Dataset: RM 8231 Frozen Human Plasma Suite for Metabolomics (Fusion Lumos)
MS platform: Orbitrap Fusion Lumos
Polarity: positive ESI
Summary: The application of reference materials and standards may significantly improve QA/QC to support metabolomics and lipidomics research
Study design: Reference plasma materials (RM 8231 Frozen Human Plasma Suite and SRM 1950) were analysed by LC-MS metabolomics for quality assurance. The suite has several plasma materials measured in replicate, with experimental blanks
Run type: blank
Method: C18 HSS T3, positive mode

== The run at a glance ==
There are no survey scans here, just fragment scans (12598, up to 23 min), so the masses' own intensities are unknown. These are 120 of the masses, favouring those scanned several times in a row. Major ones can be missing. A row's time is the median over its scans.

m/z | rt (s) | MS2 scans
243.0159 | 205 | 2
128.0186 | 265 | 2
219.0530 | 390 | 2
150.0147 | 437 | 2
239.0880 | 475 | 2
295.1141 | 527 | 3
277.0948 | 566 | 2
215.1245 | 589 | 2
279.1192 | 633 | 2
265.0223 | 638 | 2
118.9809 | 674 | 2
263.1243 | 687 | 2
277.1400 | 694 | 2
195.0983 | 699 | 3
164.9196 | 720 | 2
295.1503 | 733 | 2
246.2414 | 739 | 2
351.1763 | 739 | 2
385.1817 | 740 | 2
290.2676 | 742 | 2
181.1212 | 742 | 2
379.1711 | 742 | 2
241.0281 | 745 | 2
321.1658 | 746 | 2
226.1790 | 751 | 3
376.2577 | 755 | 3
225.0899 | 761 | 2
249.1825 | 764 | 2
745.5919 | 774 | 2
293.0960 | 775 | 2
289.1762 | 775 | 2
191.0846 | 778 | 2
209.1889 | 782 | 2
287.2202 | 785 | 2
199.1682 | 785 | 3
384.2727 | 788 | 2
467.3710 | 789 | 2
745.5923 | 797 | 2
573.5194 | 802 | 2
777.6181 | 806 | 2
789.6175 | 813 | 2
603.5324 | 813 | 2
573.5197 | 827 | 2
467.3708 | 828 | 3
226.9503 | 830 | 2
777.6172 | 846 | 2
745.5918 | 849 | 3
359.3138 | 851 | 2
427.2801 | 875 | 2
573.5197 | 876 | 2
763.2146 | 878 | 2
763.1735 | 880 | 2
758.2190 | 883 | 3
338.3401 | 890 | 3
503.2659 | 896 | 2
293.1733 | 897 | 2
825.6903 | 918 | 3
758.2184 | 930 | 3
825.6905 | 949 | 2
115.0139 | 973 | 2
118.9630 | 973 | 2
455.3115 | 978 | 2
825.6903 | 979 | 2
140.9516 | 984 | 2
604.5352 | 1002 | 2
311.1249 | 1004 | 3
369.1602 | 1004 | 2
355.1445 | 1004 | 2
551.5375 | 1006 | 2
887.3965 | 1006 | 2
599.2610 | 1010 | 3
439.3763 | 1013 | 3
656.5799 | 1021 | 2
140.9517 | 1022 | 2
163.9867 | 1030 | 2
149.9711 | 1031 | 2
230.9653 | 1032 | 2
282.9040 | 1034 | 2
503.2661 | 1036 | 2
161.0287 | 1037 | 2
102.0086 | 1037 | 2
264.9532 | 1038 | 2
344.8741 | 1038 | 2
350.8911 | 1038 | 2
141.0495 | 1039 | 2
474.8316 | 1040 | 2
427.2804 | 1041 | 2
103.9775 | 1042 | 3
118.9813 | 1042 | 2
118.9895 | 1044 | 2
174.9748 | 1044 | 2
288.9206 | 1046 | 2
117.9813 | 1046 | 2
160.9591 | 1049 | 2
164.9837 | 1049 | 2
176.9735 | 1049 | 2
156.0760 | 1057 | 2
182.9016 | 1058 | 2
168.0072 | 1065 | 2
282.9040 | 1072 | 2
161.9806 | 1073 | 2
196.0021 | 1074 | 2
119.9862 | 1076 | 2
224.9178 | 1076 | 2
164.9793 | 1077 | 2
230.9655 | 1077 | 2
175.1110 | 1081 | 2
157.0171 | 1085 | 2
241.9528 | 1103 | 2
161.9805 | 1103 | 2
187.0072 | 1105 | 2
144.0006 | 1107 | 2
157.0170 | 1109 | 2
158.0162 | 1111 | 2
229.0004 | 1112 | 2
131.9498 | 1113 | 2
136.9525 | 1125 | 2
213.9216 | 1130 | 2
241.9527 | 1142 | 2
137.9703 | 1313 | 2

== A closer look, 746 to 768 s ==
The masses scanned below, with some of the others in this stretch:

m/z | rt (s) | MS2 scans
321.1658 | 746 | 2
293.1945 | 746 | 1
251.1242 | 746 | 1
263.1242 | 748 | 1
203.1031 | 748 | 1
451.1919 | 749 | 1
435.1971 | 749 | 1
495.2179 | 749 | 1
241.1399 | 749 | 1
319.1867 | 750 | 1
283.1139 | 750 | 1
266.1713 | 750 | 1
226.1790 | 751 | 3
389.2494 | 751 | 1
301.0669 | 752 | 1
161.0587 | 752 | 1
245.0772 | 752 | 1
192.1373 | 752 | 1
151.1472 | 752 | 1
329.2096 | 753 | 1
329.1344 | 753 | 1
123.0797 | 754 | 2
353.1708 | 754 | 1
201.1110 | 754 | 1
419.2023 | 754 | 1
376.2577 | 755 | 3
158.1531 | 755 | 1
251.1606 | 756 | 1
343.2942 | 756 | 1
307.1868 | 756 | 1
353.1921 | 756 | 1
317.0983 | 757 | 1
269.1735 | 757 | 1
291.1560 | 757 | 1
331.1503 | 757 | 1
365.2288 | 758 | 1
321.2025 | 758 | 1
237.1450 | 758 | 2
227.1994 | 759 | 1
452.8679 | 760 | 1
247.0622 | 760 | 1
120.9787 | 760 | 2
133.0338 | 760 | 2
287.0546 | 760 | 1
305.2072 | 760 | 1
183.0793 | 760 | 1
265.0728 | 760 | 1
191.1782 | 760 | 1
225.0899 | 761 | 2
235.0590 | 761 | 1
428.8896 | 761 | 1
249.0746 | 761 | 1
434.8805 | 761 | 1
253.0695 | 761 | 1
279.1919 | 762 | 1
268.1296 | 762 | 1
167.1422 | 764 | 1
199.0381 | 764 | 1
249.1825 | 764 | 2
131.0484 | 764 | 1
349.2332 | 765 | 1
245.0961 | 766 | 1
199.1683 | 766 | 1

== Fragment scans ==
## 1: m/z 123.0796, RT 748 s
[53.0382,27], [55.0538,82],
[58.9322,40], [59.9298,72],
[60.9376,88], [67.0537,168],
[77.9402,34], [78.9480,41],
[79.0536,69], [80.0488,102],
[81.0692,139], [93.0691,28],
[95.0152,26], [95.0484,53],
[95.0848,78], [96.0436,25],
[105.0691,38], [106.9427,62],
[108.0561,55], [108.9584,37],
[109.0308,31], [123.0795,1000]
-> Ion C8H11O+, likely [M+H]+ of C8H10O; structure open. Confidence 0.90. Class: Phenols.
Possible structures for C8H10O [M+H]+ (probability): 3,4-Xylenol, Cc1ccc(O)cc1C 0.06 | 2-Methylbenzyl alcohol, Cc1ccccc1CO 0.04 | 2,4-dimethylphenol, Cc1ccc(O)c(C)c1 0.04 | 4-Ethylphenol, CCc1ccc(O)cc1 0.04 | 2,6-Xylenol, Cc1cccc(C)c1O 0.04 | not listed 0.78
Fragment ions: 123.0795: precursor | 108.0561: C7H8O+• | 105.0691: C8H9+ (loss of H2O) | 95.0848: C7H11+ (loss of CO) | 95.0484: C6H7O+ (loss of C2H4) | 93.0691: C7H9+ (loss of CH2O) | 81.0692: C6H9+ (loss of C2H2O) | 79.0536: C6H7+ (loss of C2H4O) | 67.0537: C5H7+ (loss of C3H4O) | 55.0538: C4H7+ (loss of C4H4O) | 53.0382: C4H5+ (loss of C4H6O)

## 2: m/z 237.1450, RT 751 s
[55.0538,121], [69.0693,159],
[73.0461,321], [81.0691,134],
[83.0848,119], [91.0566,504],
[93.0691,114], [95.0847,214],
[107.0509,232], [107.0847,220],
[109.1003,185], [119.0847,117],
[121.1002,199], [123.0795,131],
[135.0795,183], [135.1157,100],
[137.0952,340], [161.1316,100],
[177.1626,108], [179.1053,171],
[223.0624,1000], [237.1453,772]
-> Likely siloxane background ion. A better scan would help confirm this. Confidence 0.93.

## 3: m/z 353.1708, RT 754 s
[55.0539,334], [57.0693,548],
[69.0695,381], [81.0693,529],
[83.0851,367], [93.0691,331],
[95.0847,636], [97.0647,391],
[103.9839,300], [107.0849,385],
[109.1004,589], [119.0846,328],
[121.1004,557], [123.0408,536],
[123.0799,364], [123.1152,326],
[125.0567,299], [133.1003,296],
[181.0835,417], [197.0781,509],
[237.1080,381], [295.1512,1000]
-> Tentative composition C20H26NaO4+. Confidence 0.63.
Fragment ions: 237.1080: C11H18NaO4+ | 133.1003: C10H13+ | 125.0567: C5H10NaO2+ | 123.1152: C9H15+ | 123.0799: C8H11O+ | 123.0408: C5H8NaO2+ | 121.1004: C9H13+ | 119.0846: C9H11+ | 109.1004: C8H13+ | 107.0849: C8H11+ | 97.0647: C6H9O+ | 95.0847: C7H11+ | 93.0691: C7H9+ | 83.0851: C6H11+ | 81.0693: C6H9+ | 69.0695: C5H9+ | 57.0693: C4H9+ | 55.0539: C4H7+

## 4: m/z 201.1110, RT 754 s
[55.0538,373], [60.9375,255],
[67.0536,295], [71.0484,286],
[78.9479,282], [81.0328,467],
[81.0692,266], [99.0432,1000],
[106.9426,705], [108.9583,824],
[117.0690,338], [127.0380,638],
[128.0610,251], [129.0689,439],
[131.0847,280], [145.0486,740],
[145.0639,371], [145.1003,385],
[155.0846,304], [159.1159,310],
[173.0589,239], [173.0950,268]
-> Tentative composition C10H17O4+. Confidence 0.84.
Fragment ions: 145.0486: C6H9O4+ (loss of C4H8) | 129.0689: C10H9+ | 128.0610: C10H8+• | 127.0380: C6H7O3+ (loss of C4H10O) | 117.0690: C9H9+ | 99.0432: C5H7O2+ | 81.0692: C6H9+ | 81.0328: C5H5O+ | 71.0484: C4H7O+ | 67.0536: C5H7+ | 55.0538: C4H7+

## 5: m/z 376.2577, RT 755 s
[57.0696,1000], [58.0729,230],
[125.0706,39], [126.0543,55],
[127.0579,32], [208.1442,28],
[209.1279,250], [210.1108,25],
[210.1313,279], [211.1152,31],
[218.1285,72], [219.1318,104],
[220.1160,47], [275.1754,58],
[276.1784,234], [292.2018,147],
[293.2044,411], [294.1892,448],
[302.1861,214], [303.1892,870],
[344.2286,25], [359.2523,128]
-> Tentatively CC(C)(C)C(=O)Nc1cc(NC(=O)C(C)(C)C)cc(NC(=O)C(C)(C)C)c1 (C21H33N3O3, [M+H]+). Much of the strong signal is not assigned to this ion.

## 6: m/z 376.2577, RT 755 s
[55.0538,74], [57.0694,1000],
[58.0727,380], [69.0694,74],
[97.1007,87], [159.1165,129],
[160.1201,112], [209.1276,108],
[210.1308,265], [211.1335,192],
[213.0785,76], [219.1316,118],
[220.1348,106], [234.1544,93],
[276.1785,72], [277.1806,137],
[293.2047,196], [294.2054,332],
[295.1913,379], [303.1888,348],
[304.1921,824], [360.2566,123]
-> Ion C21H34N3O3+, likely [M+H]+ of C21H33N3O3; structure open. A better scan would help confirm this. Confidence 0.84.
Possible structures for C21H33N3O3 [M+H]+ (probability): CC(C)(C)C(=O)Nc1cc(NC(=O)C(C)(C)C)cc(NC(=O)C(C)(C)C)c1 0.42 | CC(C)(C)C(=O)Nc1ccc(NC(=O)C(C)(C)C)c(NC(=O)C(C)(C)C)c1 0.05 | CC(C)(C)C(=O)Nc1cccc(NC(=O)C(C)(C)C)c1NC(=O)C(C)(C)C 0.04 | CC(C)CC(=O)Nc1cc(NC(=O)C(C)(C)C)cc(NC(=O)C(C)(C)C)c1 0.04 | N-[3,5-bis(2-methylbutanoylamino)phenyl]-2-methylbutanamide, CCC(C)C(=O)Nc1cc(NC(=O)C(C)CC)cc(NC(=O)C(C)CC)c1 0.03 | not listed 0.42
Fragment ions: 304.1921: C21H24N2+• | 295.1913: C20H25NO+• | 294.2054: C17H28NO3+ (loss of C4H6N2) | 277.1806: C20H23N+• | 211.1335: C15H17N+• | 209.1276: C11H17N2O2+ | 159.1165: C12H15+ | 97.1007: C7H13+ | 69.0694: C5H9+ | 57.0694: C4H9+ | 55.0538: C4H7+

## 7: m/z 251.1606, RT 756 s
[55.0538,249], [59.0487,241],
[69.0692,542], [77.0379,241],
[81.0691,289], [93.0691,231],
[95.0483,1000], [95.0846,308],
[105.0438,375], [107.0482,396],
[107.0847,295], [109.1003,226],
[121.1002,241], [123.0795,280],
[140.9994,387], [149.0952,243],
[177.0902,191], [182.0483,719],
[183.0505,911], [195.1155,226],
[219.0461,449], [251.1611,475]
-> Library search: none. Formula: undetermined. Low-mass fragments fit 109.1003 C8H13+, 95.0846 C7H11+, 81.0691 C6H9+, 69.0692 C5H9+, 59.0487 C3H7O+, 55.0538 C4H7+.

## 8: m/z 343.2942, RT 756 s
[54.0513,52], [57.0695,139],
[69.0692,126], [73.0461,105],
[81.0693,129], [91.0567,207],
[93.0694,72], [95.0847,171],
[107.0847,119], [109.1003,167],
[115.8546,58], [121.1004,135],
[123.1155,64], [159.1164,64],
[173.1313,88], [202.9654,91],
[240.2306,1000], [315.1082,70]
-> The ion is C19H39N2O3+. Confidence 0.99. Class: Carboxylic acids and derivatives.
Fragment ions: 240.2306: C15H30NO+ | 173.1313: C13H17+ | 159.1164: C12H15+ | 123.1155: C9H15+ | 121.1004: C9H13+ | 109.1003: C8H13+ | 107.0847: C8H11+ | 95.0847: C7H11+ | 93.0694: C7H9+ | 81.0693: C6H9+ | 69.0692: C5H9+ | 57.0695: C4H9+

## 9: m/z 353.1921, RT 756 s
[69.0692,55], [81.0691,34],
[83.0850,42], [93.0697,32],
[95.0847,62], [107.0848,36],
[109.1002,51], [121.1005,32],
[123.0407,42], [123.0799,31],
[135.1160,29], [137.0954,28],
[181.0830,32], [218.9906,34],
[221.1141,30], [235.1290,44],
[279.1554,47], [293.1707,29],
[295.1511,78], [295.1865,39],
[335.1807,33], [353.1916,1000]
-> Tentative composition C17H30NaO6+. Confidence 0.84.
Fragment ions: 353.1916: precursor | 335.1807: C17H28NaO5+ (loss of H2O) | 293.1707: C15H26NaO4+ (loss of C2H4O2) | 235.1290: C12H20NaO3+ | 221.1141: C11H18NaO3+ | 181.0830: C8H14NaO3+ | 137.0954: C9H13O+ | 135.1160: C10H15+ | 123.0799: C8H11O+ | 123.0407: C5H8NaO2+ | 121.1005: C9H13+ | 109.1002: C8H13+ | 107.0848: C8H11+ | 95.0847: C7H11+ | 93.0697: C7H9+ | 83.0850: C6H11+ | 81.0691: C6H9+ | 69.0692: C5H9+

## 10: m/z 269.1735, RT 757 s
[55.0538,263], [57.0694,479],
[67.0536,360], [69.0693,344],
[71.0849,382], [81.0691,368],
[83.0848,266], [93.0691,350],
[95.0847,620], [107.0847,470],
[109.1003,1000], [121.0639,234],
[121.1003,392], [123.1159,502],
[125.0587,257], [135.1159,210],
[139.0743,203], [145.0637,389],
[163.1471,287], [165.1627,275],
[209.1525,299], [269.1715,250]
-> The ion is C15H25O4+. Confidence 1.00.
Fragment ions: 269.1715: precursor | 209.1525: C13H21O2+ (loss of C2H4O2) | 165.1627: C12H21+ | 163.1471: C12H19+ | 145.0637: C10H9O+ | 139.0743: C8H11O2+ | 135.1159: C10H15+ | 125.0587: C7H9O2+ | 123.1159: C9H15+ | 121.1003: C9H13+ | 121.0639: C8H9O+ | 109.1003: C8H13+ | 107.0847: C8H11+ | 95.0847: C7H11+ | 93.0691: C7H9+ | 83.0848: C6H11+ | 81.0691: C6H9+ | 71.0849: C5H11+ | 69.0693: C5H9+ | 67.0536: C5H7+ | 57.0694: C4H9+ | 55.0538: C4H7+

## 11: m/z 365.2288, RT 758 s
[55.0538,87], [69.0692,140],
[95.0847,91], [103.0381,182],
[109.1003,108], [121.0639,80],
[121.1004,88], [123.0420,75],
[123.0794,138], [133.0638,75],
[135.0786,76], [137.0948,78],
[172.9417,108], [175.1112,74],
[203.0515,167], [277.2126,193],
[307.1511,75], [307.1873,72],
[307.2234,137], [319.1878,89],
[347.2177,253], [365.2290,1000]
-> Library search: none. Candidate ion formulas, none certain: C21H33O5+, score 0.83; C19H34NaO5+, score 0.12. Assuming C21H33O5+: assigned product ions: 347.2177 C21H31O4+, 319.1878 C19H27O4+, 307.2234 C19H31O3+, 307.1873 C18H27O4+, 307.1511 C17H23O5+, 277.2126 C18H29O2+, 175.1112 C12H15O+, 137.0948 C9H13O+, 135.0786 C9H11O+, 133.0638 C9H9O+, 123.0794 C8H11O+, 121.1004 C9H13+, 121.0639 C8H9O+, 109.1003 C8H13+, 103.0381 C4H7O3+, 95.0847 C7H11+, 69.0692 C5H9+, 55.0538 C4H7+. Precursor loses H2O to 347.2177.

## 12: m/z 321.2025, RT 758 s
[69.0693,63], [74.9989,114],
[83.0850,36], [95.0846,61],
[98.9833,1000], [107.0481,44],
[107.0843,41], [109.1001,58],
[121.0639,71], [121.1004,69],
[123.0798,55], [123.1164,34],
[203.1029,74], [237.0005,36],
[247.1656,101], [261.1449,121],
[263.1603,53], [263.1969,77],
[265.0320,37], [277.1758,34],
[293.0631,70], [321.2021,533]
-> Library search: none. Candidate ion formulas, none certain: C17H30NaO4+, score 0.16. Low-mass fragments fit 123.0798 C8H11O+, 121.1004 C9H13+, 121.0639 C8H9O+, 109.1001 C8H13+, 95.0846 C7H11+, 69.0693 C5H9+.

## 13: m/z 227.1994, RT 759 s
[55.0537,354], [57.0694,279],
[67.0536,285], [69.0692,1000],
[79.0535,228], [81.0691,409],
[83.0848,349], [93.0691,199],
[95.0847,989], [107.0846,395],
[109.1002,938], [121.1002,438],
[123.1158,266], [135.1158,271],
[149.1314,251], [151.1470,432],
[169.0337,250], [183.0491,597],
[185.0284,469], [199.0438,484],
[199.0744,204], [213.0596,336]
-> Ion C14H27O2+, likely [M+H]+ of C14H26O2; structure open. Confidence 0.94.
Fragment ions: 151.1470: C11H19+ (loss of C3H8O2) | 149.1314: C11H17+ | 123.1158: C9H15+ | 121.1002: C9H13+ | 109.1002: C8H13+ | 107.0846: C8H11+ | 95.0847: C7H11+ | 93.0691: C7H9+ | 83.0848: C6H11+ | 81.0691: C6H9+ | 79.0535: C6H7+ | 69.0692: C5H9+ | 67.0536: C5H7+ | 57.0694: C4H9+ | 55.0537: C4H7+

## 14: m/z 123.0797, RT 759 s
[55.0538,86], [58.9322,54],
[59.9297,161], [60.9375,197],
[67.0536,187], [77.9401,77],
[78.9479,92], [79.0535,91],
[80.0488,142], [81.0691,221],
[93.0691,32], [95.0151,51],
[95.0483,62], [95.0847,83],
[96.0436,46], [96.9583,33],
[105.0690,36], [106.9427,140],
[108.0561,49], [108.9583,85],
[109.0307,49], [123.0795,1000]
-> The ion is C8H11O+.

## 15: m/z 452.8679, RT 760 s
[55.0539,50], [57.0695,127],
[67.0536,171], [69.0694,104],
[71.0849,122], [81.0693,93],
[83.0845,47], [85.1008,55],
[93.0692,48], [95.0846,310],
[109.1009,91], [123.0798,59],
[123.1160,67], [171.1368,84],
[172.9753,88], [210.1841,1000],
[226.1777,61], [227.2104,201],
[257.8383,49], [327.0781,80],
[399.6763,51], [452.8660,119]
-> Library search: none. Formula: undetermined. Low-mass fragments fit 171.1368 C10H19O2+, 123.1160 C9H15+, 123.0798 C8H11O+, 109.1009 C8H13+, 95.0846 C7H11+, 85.1008 C6H13+, 81.0693 C6H9+, 71.0849 C5H11+, 69.0694 C5H9+, 67.0536 C5H7+, 57.0695 C4H9+, 55.0539 C4H7+.

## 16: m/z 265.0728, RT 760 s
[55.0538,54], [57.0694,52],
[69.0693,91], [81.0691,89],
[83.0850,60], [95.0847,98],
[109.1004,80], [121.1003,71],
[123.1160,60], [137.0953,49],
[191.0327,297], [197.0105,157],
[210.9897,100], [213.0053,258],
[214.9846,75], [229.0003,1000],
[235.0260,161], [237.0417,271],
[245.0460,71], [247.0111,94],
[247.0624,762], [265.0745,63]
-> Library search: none. Formula: undetermined. Precursor loses H2O to 247.0624, C2H4 to 237.0417, C5H8 to 197.0105. Low-mass fragments fit 123.1160 C9H15+, 121.1003 C9H13+, 109.1004 C8H13+, 95.0847 C7H11+, 83.0850 C6H11+, 81.0691 C6H9+, 69.0693 C5H9+, 57.0694 C4H9+, 55.0538 C4H7+.

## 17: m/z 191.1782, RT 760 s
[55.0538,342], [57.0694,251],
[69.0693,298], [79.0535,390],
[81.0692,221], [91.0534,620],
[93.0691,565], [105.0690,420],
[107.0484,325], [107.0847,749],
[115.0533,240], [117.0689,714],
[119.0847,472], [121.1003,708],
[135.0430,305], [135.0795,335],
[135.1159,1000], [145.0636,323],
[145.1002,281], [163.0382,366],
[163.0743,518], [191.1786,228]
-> Elutes with scan 13, and together they fit one molecule, C14H26O2, as [M+H]+ there and [M+H-2H2O]+ here. So this ion is probably C14H23+.
Fragment ions: 191.1786: precursor | 135.1159: C10H15+ (loss of C4H8) | 121.1003: C9H13+ (loss of C5H10) | 119.0847: C9H11+ (loss of C5H12) | 107.0847: C8H11+ (loss of C6H12) | 105.0690: C8H9+ (loss of C6H14) | 93.0691: C7H9+ (loss of C7H14) | 91.0534: C7H7+ | 81.0692: C6H9+ | 79.0535: C6H7+ | 69.0693: C5H9+ | 57.0694: C4H9+ | 55.0538: C4H7+

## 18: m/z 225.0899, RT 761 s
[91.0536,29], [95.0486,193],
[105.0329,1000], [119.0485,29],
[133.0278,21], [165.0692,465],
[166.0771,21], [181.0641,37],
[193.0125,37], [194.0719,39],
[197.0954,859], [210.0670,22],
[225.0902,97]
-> The ion is C15H13O2+. Confidence 1.00.
Fragment ions: 225.0902: precursor | 197.0954: C14H13O+ (loss of CO) | 165.0692: C13H9+ (loss of C2H4O2) | 105.0329: C7H5O+ | 95.0486: C6H7O+

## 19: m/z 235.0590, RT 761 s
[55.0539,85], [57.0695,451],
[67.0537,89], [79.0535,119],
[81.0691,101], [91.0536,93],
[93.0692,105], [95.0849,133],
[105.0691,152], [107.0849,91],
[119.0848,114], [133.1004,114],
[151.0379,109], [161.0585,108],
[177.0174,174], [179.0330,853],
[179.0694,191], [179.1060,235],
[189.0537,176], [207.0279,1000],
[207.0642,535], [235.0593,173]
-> The ion is C12H11O5+. Confidence 0.99.
Fragment ions: 235.0593: precursor | 207.0642: C11H11O4+ (loss of CO) | 207.0279: C10H7O5+ (loss of C2H4) | 189.0537: C11H9O3+ (loss of CH2O2) | 179.0694: C10H11O3+ (loss of C2O2) | 179.0330: C9H7O4+ (loss of C3H4O) | 177.0174: C9H5O4+ (loss of C3H6O) | 161.0585: C10H9O2+ (loss of C2H2O3) | 151.0379: C8H7O3+ (loss of C4H4O2) | 119.0848: C9H11+ | 105.0691: C8H9+ | 91.0536: C7H7+ | 79.0535: C6H7+ | 67.0537: C5H7+ | 55.0539: C4H7+

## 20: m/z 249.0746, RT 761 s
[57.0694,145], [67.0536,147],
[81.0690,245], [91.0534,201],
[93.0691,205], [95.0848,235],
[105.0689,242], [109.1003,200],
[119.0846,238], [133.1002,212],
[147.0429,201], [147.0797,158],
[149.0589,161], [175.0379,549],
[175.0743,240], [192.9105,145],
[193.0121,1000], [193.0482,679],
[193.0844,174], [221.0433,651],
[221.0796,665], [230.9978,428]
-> The ion is C13H13O5+. Confidence 0.91.
Possible structures for C13H12O5 [M+H]+ (probability): ethyl 2-(7-hydroxy-2-oxochromen-4-yl)acetate, CCOC(=O)Cc1cc(=O)oc2cc(O)ccc12 0.14 | Quadriseptin A, CCOC(=O)Cc1cc(O)cc2oc(=O)ccc12 0.11 | ethyl 5-formyl-7-methoxy-1-benzofuran-2-carboxylate, CCOC(=O)c1cc2cc(C=O)cc(OC)c2o1 0.03 | not listed 0.72
Fragment ions: 221.0796: C12H13O4+ (loss of CO) | 221.0433: C11H9O5+ (loss of C2H4) | 193.0844: C11H13O3+ (loss of C2O2) | 193.0482: C10H9O4+ (loss of C3H4O) | 193.0121: C9H5O5+ (loss of C4H8) | 175.0743: C11H11O2+ (loss of C2H2O3) | 175.0379: C10H7O3+ (loss of C3H6O2) | 149.0589: C9H9O2+ | 147.0797: C10H11O+ | 147.0429: C9H7O2+ | 133.1002: C10H13+ | 119.0846: C9H11+ | 105.0689: C8H9+ | 93.0691: C7H9+ | 91.0534: C7H7+ | 81.0690: C6H9+ | 67.0536: C5H7+

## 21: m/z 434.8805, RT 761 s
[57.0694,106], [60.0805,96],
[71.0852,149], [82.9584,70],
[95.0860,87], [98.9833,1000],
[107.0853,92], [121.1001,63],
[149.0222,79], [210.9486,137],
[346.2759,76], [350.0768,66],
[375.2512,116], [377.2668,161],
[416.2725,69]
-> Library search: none. Formula: undetermined. Low-mass fragments fit 121.1001 C9H13+, 107.0853 C8H11+, 71.0852 C5H11+, 60.0805 C3H10N+, 57.0694 C4H9+.

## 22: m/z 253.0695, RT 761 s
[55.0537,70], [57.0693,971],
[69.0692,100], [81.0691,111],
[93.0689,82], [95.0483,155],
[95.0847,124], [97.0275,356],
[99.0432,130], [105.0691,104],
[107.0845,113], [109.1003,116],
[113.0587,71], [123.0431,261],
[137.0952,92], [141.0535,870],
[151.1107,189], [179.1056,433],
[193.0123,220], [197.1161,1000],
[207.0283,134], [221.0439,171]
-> The ion is C12H13O6+. Another ion of the same compound would help confirm this. Confidence 0.97.
Fragment ions: 193.0123: C9H5O5+ (loss of C3H8O) | 141.0535: C7H9O3+ | 137.0952: C9H13O+ | 123.0431: C7H7O2+ | 113.0587: C6H9O2+ | 107.0845: C8H11+ | 105.0691: C8H9+ | 99.0432: C5H7O2+ | 97.0275: C5H5O2+ | 95.0483: C6H7O+ | 93.0689: C7H9+ | 81.0691: C6H9+ | 69.0692: C5H9+ | 57.0693: C4H9+ | 55.0537: C4H7+

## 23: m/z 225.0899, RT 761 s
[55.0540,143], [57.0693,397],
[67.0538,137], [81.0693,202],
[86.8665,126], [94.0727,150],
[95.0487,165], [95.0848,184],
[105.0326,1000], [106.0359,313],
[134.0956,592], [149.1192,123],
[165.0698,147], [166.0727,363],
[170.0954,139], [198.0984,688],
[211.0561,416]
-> Ion C15H13O2+, likely [M+H]+ of C15H12O2; structure open. Much of the strong signal is not assigned to this ion.

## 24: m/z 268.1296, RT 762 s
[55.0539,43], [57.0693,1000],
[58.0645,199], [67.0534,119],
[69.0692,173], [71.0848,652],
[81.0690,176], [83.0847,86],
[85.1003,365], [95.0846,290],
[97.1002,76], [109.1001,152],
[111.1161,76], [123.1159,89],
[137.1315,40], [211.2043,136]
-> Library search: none. Candidate ion formulas, none certain: C10H23NO5P+, score 0.63; C15H19NNaO2+, score 0.08. Assuming C10H23NO5P+: fragment formulas: 137.1315 C10H17+, 123.1159 C9H15+, 111.1161 C8H15+, 109.1001 C8H13+, 97.1002 C7H13+, 95.0846 C7H11+, 85.1003 C6H13+, 83.0847 C6H11+, 81.0690 C6H9+, 71.0848 C5H11+, 69.0692 C5H9+, 67.0534 C5H7+, 58.0645 C3H8N+, 57.0693 C4H9+, 55.0539 C4H7+.

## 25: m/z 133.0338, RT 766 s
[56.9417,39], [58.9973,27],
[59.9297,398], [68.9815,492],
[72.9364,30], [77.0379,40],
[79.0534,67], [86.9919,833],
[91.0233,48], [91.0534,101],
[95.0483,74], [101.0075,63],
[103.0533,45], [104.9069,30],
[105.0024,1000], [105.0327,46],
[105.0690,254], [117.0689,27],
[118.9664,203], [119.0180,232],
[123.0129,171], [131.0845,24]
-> Likely magnesium adduct ion: MgC3H9O4+. Confidence 0.97.

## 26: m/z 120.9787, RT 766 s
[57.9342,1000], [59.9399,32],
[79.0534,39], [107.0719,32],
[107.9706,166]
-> Likely inorganic or metal-containing ion. Confidence 0.80.

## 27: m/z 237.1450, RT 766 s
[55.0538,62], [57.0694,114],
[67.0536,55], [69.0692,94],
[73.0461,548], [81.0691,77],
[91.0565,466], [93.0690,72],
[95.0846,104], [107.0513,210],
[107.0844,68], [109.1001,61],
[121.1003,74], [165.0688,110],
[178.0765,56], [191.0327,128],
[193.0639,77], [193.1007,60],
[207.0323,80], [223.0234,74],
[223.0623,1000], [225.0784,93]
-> Likely siloxane background ion. Confidence 0.95.

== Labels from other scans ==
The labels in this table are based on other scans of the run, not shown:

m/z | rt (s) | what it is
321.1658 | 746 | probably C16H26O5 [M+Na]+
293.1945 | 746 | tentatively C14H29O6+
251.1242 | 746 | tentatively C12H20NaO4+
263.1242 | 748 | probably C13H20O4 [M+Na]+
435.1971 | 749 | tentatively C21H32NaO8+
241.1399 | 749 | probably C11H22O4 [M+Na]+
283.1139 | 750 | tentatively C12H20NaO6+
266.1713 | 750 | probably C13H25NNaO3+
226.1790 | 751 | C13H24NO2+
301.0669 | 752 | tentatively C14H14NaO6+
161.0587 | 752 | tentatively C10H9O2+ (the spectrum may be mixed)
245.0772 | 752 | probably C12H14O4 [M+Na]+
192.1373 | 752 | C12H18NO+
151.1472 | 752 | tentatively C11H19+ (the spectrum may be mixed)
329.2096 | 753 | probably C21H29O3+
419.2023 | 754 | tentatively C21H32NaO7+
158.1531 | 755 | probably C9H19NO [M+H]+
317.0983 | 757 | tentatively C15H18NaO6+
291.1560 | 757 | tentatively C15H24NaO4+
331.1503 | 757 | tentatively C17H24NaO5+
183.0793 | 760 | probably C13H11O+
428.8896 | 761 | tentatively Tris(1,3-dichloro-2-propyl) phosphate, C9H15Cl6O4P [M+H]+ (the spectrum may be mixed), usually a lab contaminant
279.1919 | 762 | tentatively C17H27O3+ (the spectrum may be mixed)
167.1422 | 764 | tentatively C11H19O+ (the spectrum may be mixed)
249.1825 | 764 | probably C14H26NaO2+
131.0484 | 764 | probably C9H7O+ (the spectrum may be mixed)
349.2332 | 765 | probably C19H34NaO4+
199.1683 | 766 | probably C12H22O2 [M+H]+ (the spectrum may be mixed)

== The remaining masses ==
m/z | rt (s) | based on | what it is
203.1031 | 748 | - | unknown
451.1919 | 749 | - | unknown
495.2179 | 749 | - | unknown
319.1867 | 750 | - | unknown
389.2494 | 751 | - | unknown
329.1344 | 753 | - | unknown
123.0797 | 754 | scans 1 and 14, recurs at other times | probably C8H10O [M+H]+ (perhaps background, or a peak's tail)
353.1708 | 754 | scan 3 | tentatively C20H26NaO4+
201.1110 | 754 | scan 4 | tentatively C10H17O4+
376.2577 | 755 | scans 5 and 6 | tentatively CC(C)(C)C(=O)Nc1cc(NC(=O)C(C)(C)C)cc(NC(=O)C(C)(C)C)c1, C21H33N3O3 [M+H]+ (the spectrum may be mixed), usually a lab contaminant
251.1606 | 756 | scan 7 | unknown
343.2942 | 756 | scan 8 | C19H39N2O3+
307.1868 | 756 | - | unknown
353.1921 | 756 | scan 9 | tentatively C17H30NaO6+
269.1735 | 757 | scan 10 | C15H25O4+
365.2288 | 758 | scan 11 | unknown
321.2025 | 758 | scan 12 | unknown
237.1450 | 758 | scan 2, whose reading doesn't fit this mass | unknown
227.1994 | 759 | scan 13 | probably C14H26O2 [M+H]+
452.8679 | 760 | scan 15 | unknown
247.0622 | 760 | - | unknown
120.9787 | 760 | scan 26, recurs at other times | probably an inorganic or metal-containing ion (perhaps background, or a peak's tail)
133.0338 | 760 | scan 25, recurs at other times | probably a magnesium adduct ion (perhaps background, or a peak's tail)
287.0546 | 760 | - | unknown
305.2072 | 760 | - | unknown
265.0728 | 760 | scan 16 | unknown
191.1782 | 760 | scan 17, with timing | probably [M+H-2H2O]+ of the molecule that gives 227.1994 (C14H26O2)
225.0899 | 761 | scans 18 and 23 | probably C15H12O2 [M+H]+ (the spectrum may be mixed)
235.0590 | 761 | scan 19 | C12H11O5+
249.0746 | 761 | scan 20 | C13H13O5+
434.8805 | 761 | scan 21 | unknown
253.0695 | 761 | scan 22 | probably C12H13O6+
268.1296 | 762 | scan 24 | unknown
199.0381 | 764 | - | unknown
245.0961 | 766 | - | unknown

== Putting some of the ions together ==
- At 759 s, 2 masses probably come from one molecule, C14H26O2: 227.1994 [M+H]+ and 191.1782 [M+H-2H2O]+.